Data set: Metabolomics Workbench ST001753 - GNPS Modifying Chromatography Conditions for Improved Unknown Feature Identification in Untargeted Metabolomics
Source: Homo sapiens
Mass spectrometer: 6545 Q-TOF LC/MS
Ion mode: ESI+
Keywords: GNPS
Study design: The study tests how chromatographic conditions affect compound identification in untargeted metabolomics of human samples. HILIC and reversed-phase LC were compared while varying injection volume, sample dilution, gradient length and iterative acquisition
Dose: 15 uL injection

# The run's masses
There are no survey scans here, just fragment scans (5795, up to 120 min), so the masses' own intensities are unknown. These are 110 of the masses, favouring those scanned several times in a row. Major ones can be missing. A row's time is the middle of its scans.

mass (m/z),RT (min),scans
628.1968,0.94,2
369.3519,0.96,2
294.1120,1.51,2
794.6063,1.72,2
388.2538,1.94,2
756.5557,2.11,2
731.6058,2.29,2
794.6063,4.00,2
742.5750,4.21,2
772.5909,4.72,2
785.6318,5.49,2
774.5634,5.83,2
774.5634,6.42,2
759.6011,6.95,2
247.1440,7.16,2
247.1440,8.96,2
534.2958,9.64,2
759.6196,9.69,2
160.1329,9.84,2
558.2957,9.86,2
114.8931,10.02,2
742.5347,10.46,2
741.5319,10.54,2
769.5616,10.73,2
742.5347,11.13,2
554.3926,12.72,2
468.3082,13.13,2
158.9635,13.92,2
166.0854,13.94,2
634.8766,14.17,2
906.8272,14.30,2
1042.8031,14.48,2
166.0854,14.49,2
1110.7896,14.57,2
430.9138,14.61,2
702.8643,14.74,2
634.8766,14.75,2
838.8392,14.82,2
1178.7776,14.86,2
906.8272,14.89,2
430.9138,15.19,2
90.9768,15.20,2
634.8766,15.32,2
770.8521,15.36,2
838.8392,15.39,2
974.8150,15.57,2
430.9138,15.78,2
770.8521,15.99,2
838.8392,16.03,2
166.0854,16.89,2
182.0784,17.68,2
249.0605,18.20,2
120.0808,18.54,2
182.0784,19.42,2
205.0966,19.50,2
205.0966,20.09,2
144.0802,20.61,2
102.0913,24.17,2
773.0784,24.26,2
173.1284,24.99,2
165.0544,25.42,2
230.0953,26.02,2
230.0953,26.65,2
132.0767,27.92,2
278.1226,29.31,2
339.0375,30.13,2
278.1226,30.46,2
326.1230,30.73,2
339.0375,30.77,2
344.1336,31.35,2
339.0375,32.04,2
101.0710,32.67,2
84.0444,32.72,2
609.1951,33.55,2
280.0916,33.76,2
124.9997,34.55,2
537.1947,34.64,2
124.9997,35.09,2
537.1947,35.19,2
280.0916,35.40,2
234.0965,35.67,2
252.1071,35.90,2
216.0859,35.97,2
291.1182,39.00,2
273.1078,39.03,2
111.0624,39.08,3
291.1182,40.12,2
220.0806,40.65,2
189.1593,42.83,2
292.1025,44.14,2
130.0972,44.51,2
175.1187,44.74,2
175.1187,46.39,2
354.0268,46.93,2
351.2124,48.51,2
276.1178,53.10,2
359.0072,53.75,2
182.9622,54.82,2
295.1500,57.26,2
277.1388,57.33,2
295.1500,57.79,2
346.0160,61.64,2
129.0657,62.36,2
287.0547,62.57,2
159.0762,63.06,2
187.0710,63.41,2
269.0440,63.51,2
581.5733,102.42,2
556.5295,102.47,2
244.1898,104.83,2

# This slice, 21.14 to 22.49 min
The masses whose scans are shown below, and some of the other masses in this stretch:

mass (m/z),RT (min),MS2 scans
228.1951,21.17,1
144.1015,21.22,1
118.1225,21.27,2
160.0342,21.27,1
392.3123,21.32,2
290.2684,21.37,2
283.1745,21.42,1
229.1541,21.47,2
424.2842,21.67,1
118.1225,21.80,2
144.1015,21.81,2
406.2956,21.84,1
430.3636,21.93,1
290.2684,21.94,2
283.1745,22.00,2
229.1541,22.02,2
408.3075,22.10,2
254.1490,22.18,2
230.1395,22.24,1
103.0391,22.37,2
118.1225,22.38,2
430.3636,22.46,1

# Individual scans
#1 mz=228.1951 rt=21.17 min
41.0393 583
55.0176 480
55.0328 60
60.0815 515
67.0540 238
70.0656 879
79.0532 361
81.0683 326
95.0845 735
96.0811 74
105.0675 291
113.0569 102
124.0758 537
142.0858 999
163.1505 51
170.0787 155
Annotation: Ion formula probably C13H26NO2+.
Assigned peaks:
142.0858 C7H12NO2+ loss of C6H14
124.0758 C7H10NO+
96.0811 C6H10N+ loss of C7H16O2
95.0845 C7H11+ loss of C6H15NO2
79.0532 C6H7+
70.0656 C4H8N+ loss of C9H18O2
67.0540 C5H7+ loss of C8H19NO2
60.0815 C3H10N+ loss of C10H16O2
55.0176 C3H3O+ loss of C10H23NO
41.0393 C3H5+ loss of C10H21NO2

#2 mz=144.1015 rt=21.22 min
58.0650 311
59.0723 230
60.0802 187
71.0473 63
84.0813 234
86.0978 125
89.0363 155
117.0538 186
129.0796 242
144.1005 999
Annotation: Likely trimethyl-(2-oxooxolan-3-yl)azanium, C[N+](C)(C)C1CCOC1=O (C7H14NO2, [M]+). Class: Carboxylic acids and derivatives.
Assigned peaks:
144.1005 precursor
84.0813 C5H10N+ loss of C2H4O2
60.0802 C3H10N+ protonated trimethylamine
58.0650 C3H8N+ loss of C4H6O2
Chance of each structure:
trimethyl-(2-oxooxolan-3-yl)azanium, C[N+](C)(C)C1CCOC1=O as [M]+ (0.72)
1-carboxyprop-2-enyl(trimethyl)azanium, C=CC(C(=O)O)[N+](C)(C)C as [M]+ (0.05)
(1-carboxycyclopropyl)-trimethylazanium, C[N+](C)(C)C1(C(=O)[O-])CC1 as [M+H]+ (0.03)
something else (0.20)

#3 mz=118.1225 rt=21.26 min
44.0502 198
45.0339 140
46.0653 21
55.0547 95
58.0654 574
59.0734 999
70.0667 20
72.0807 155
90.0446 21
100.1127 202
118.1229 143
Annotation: Likely N,N-Diethylethanolamine, CCN(CC)CCO (C6H15NO, [M+H]+).
Assigned peaks:
118.1229 precursor
100.1127 C6H14N+ loss of H2O
72.0807 C4H10N+ loss of C2H6O
58.0654 C3H8N+ loss of C3H8O
55.0547 C4H7+
45.0339 C2H5O+ loss of C4H11N
44.0502 C2H6N+ loss of C4H10O
Chance of each structure for C6H15NO [M+H]+:
N,N-Diethylethanolamine, CCN(CC)CCO (0.80)
something else (0.20)

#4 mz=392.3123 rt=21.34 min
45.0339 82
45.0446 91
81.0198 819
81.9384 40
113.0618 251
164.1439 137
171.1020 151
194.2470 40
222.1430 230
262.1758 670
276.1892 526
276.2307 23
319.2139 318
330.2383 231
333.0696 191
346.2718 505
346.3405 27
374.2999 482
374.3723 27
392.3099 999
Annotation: Neutral losses: C2H6O to 346.2718. Low-mass fragments fit 171.1020 C9H15O3+, 164.1439 C11H18N+, 45.0339 C2H5O+.

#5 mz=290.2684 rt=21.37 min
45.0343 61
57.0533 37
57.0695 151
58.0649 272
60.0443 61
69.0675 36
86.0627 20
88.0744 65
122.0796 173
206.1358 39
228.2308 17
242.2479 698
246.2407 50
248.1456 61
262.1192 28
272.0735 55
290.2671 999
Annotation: Likely formula C16H35NO3 ([M+H]+, ion C16H36NO3+). This scan alone may not settle the call.
Assigned peaks:
290.2671 precursor
242.2479 C15H32NO+ loss of CH4O2
60.0443 C2H6NO+
58.0649 C3H8N+
57.0695 C4H9+
45.0343 C2H5O+
Chance of each structure for C16H32O3 [M+NH4]+:
hydroxyhexadecanoate, CCCCCCCCCCCCCCC(O)C(=O)O (0.06)
16-hydroxypalmitic acid, O=C(O)CCCCCCCCCCCCCCCO (0.03)
7-hydroxyhexadecanoic acid, CCCCCCCCCC(O)CCCCCC(=O)O (0.03)
something else (0.88)

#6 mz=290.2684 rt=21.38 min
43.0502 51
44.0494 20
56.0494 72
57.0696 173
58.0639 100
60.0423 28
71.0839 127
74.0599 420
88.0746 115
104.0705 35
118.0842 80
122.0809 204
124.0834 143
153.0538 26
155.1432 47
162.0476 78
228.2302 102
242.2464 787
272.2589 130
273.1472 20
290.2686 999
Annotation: [M+H]+ of C16H35NO3; a weak lead is N,N-bis(2-hydroxyethyl)dodecan-1-amine oxide, CCCCCCCCCCCC[N+]([O-])(CCO)CCO or something close to it.
Assigned peaks:
290.2686 precursor
272.2589 C16H34NO2+ loss of H2O
242.2464 C15H32NO+ loss of CH4O2
155.1432 C10H19O+
122.0809 C4H12NO3+ loss of C12H24
104.0705 C4H10NO2+ loss of C12H26O
88.0746 C4H10NO+
74.0599 C3H8NO+
57.0696 C4H9+
56.0494 C3H6N+
Chance of each structure for C16H35NO3 [M+H]+:
N,N-bis(2-hydroxyethyl)dodecan-1-amine oxide, CCCCCCCCCCCC[N+]([O-])(CCO)CCO (0.30)
something else (0.70)

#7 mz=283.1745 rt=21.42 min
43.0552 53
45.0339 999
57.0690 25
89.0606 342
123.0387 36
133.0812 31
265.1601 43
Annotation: [M+H]+ of C12H26O7; best candidate, uncertain: Hexaethylene glycol, OCCOCCOCCOCCOCCOCCO. Class: Organooxygen compounds.
Assigned peaks:
89.0606 C4H9O2+ loss of C8H18O5
45.0339 C2H5O+
43.0552 C3H7+
Chance of each structure for C12H26O7 [M+H]+:
Hexaethylene glycol, OCCOCCOCCOCCOCCOCCO (0.68)
something else (0.32)

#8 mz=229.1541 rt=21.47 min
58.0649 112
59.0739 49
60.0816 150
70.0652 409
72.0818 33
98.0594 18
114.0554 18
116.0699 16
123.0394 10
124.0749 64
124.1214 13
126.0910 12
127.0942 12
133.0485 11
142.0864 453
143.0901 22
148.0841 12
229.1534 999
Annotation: [M]+ of C11H21N2O3; best candidate, uncertain: Tmap, CC(C(=O)N1CCCC1C(=O)[O-])[N+](C)(C)C. Class: Carboxylic acids and derivatives.
Assigned peaks:
229.1534 precursor
142.0864 C7H12NO2+ loss of C4H9NO
124.0749 C7H10NO+ loss of C4H11NO2
72.0818 C4H10N+ loss of C7H11NO3
70.0652 C4H8N+ loss of C7H13NO3
60.0816 C3H10N+ loss of C8H11NO3
58.0649 C3H8N+ loss of C8H13NO3
Chance of each structure for C11H20N2O3 [M]+:
Tmap, CC(C(=O)N1CCCC1C(=O)[O-])[N+](C)(C)C (0.69)
something else (0.31)

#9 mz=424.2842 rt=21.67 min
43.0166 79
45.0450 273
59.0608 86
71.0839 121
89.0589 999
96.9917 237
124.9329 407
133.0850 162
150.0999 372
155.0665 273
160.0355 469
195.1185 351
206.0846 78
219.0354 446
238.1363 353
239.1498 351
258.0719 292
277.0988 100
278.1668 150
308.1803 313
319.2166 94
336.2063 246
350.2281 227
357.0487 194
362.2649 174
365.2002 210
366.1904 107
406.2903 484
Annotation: Low-mass fragments fit 89.0589 C4H9O2+, 59.0608 C2H7N2+. Possible markers: 89.0589 (polyethylene glycol unit).

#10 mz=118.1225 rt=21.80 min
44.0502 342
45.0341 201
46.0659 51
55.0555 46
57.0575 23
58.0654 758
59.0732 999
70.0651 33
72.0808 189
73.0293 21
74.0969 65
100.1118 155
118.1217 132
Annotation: Likely N,N-Diethylethanolamine, CCN(CC)CCO (C6H15NO, [M+H]+). Class: Organonitrogen compounds.
Assigned peaks:
118.1217 precursor
100.1118 C6H14N+ loss of H2O
74.0969 C4H12N+ loss of C2H4O
72.0808 C4H10N+ loss of C2H6O
58.0654 C3H8N+ loss of C3H8O
46.0659 C2H8N+ loss of C4H8O
45.0341 C2H5O+ loss of C4H11N
44.0502 C2H6N+ loss of C4H10O
Chance of each structure for C6H15NO [M+H]+:
N,N-Diethylethanolamine, CCN(CC)CCO (0.80)
something else (0.20)

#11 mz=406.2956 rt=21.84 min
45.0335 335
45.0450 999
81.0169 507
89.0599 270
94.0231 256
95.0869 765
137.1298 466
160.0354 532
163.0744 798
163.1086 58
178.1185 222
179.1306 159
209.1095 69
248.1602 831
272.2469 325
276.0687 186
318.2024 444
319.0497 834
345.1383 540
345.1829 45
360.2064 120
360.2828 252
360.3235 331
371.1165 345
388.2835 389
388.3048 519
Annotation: Neutral losses: H2O to 388.2835. Low-mass fragments fit 89.0599 C4H9O2+, 45.0335 C2H5O+. Possible markers: 89.0599 (polyethylene glycol unit).

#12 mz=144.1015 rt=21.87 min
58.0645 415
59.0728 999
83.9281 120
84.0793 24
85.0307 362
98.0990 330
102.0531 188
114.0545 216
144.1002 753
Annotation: Low-mass fragments fit 114.0545 C5H8NO2+, 58.0645 C3H8N+.

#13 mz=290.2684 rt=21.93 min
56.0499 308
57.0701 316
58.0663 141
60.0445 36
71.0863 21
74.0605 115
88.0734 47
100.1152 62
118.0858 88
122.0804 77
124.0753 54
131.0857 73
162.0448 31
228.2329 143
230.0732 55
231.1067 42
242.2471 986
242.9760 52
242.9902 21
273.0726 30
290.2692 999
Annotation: [M+H]+ of C16H35NO3; a weak lead is N,N-bis(2-hydroxyethyl)dodecan-1-amine oxide, CCCCCCCCCCCC[N+]([O-])(CCO)CCO or something close to it. Class: Organonitrogen compounds.
Assigned peaks:
290.2692 precursor
242.2471 C15H32NO+ loss of CH4O2
228.2329 C14H30NO+ loss of C2H6O2
122.0804 C4H12NO3+ loss of C12H24
118.0858 C5H12NO2+ loss of C11H24O
74.0605 C3H8NO+
57.0701 C4H9+
56.0499 C3H6N+

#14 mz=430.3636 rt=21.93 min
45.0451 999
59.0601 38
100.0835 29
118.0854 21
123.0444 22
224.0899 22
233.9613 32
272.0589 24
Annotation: Ranked ion formulas (unconfirmed): C23H48N3O4+, score 0.14.

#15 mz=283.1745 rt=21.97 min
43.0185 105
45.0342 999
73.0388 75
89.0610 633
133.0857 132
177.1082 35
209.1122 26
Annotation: [M+H]+ of C12H26O7; best candidate, uncertain: Hexaethylene glycol, OCCOCCOCCOCCOCCOCCO.
Assigned peaks:
133.0857 C6H13O3+ loss of C6H14O4
45.0342 C2H5O+
43.0185 C2H3O+
Chance of each structure for C12H26O7 [M+H]+:
Hexaethylene glycol, OCCOCCOCCOCCOCCOCCO (0.68)
something else (0.32)

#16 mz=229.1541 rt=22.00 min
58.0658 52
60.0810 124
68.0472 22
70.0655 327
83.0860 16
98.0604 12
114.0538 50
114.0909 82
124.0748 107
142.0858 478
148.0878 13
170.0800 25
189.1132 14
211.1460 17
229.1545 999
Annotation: [M]+ of C11H21N2O3; best candidate, uncertain: Tmap, CC(C(=O)N1CCCC1C(=O)[O-])[N+](C)(C)C. Class: Carboxylic acids and derivatives.
Assigned peaks:
229.1545 precursor
170.0800 C8H12NO3+ loss of C3H9N
142.0858 C7H12NO2+ loss of C4H9NO
124.0748 C7H10NO+ loss of C4H11NO2
114.0909 C6H12NO+ loss of C5H9NO2
114.0538 C5H8NO2+ loss of C6H13NO
70.0655 C4H8N+ loss of C7H13NO3
60.0810 C3H10N+ loss of C8H11NO3
58.0658 C3H8N+ loss of C8H13NO3
Chance of each structure for C11H20N2O3 [M]+:
Tmap, CC(C(=O)N1CCCC1C(=O)[O-])[N+](C)(C)C (0.70)
something else (0.30)

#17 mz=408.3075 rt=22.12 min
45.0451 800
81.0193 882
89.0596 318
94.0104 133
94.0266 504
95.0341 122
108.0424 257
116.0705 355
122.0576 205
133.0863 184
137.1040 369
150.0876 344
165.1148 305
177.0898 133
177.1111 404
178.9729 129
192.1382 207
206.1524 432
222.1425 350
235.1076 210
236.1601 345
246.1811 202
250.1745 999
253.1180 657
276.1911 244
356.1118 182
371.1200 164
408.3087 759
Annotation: Low-mass fragments fit 133.0863 C6H13O3+, 116.0705 C5H10NO2+, 95.0341 C3H3N4+, 89.0596 C4H9O2+. Possible markers: 133.0863 (polyethylene glycol unit), 89.0596 (polyethylene glycol unit).

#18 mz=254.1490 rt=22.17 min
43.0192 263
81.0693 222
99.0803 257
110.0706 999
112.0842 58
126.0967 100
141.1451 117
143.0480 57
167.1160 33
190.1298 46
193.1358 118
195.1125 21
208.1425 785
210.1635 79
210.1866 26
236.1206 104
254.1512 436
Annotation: [M+H]+ of C12H19N3O3; a weak lead is 2-(hexanoylamino)-3-(1H-imidazol-5-yl)propanoic acid, CCCCCC(=O)NC(Cc1cnc[nH]1)C(=O)O or something close to it. This scan alone may not settle the call.
Assigned peaks:
254.1512 precursor
143.0480 C10H7O+
110.0706 C5H8N3+ loss of C7H12O3
99.0803 C6H11O+ loss of C6H9N3O2
81.0693 C6H9+ loss of C6H11N3O3

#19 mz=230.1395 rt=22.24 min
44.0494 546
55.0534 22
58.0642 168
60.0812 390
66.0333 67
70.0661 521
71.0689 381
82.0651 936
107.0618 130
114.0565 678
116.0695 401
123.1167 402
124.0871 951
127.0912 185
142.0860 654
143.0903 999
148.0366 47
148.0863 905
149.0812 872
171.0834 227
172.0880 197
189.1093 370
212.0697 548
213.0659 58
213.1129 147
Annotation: Neutral losses: NH3 to 213.1129. Low-mass fragments fit 148.0863 C8H10N3+, 123.1167 C9H15+, 116.0695 C5H10NO2+, 82.0651 C5H8N+, 70.0661 C4H8N+, 66.0333 C4H4N+, 60.0812 C3H10N+, 58.0642 C3H8N+, 44.0494 C2H6N+. Possible markers: 70.0661 (proline immonium).

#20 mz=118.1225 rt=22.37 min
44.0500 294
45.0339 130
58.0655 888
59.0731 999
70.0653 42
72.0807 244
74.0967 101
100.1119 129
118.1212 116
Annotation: Likely N,N-Diethylethanolamine, CCN(CC)CCO (C6H15NO, [M+H]+). Class: Organonitrogen compounds.
Assigned peaks:
118.1212 precursor
100.1119 C6H14N+ loss of H2O
74.0967 C4H12N+ loss of C2H4O
72.0807 C4H10N+ loss of C2H6O
70.0653 C4H8N+
58.0655 C3H8N+ loss of C3H8O
45.0339 C2H5O+ loss of C4H11N
44.0500 C2H6N+ loss of C4H10O
Chance of each structure for C6H15NO [M+H]+:
N,N-Diethylethanolamine, CCN(CC)CCO (0.80)
something else (0.20)

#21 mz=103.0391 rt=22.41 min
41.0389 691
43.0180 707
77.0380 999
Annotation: Composition C4H7O3+; not identified further. Possibly formed in the source.
Assigned peaks:
43.0180 C2H3O+ loss of C2H4O2
41.0389 C3H5+ loss of CH2O3

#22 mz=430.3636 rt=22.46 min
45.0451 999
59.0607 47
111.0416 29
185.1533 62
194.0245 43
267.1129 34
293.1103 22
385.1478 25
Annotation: Ranked ion formulas (unconfirmed): C23H48N3O4+, score 0.48.

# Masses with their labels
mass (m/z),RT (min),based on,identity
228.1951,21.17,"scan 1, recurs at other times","tentatively C13H26NO2+ (perhaps background, or a peak's tail)"
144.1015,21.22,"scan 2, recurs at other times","likely trimethyl-(2-oxooxolan-3-yl)azanium, C7H14NO2 [M]+ (perhaps background, or a peak's tail)"
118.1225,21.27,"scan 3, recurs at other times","likely N,N-Diethylethanolamine, C6H15NO [M+H]+, usually a lab contaminant (perhaps background, or a peak's tail)"
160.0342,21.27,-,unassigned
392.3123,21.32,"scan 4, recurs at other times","unassigned (perhaps background, or a peak's tail)"
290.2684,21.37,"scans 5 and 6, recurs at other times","tentatively N,N-bis(2-hydroxyethyl)dodecan-1-amine oxide or an isomer, C16H35NO3 [M+H]+, usually a lab contaminant (perhaps background, or a peak's tail)"
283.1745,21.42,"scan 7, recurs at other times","tentatively Hexaethylene glycol, C12H26O7 [M+H]+, usually a lab contaminant (perhaps background, or a peak's tail)"
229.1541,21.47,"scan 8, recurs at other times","tentatively Tmap, C11H21N2O3 [M]+ (perhaps background, or a peak's tail)"
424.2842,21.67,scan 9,unassigned
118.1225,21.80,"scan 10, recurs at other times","likely N,N-Diethylethanolamine, C6H15NO [M+H]+, usually a lab contaminant (perhaps background, or a peak's tail)"
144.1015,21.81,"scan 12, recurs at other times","unassigned (perhaps background, or a peak's tail)"
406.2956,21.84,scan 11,unassigned
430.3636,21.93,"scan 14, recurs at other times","unassigned (perhaps background, or a peak's tail)"
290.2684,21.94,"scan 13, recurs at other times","tentatively N,N-bis(2-hydroxyethyl)dodecan-1-amine oxide or an isomer, C16H35NO3 [M+H]+, usually a lab contaminant (perhaps background, or a peak's tail)"
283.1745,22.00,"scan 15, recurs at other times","tentatively Hexaethylene glycol, C12H26O7 [M+H]+, usually a lab contaminant (perhaps background, or a peak's tail)"
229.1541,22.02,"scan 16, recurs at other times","tentatively Tmap, C11H21N2O3 [M]+ (perhaps background, or a peak's tail)"
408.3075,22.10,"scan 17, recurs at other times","unassigned (perhaps background, or a peak's tail)"
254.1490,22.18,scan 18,"tentatively 2-(hexanoylamino)-3-(1H-imidazol-5-yl)propanoic acid or an isomer, C12H19N3O3 [M+H]+"
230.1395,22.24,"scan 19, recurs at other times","unassigned (perhaps background, or a peak's tail)"
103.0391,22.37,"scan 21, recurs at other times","C4H7O3+ (perhaps background, or a peak's tail)"
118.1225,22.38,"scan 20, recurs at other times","likely N,N-Diethylethanolamine, C6H15NO [M+H]+, usually a lab contaminant (perhaps background, or a peak's tail)"
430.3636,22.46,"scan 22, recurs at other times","unassigned (perhaps background, or a peak's tail)"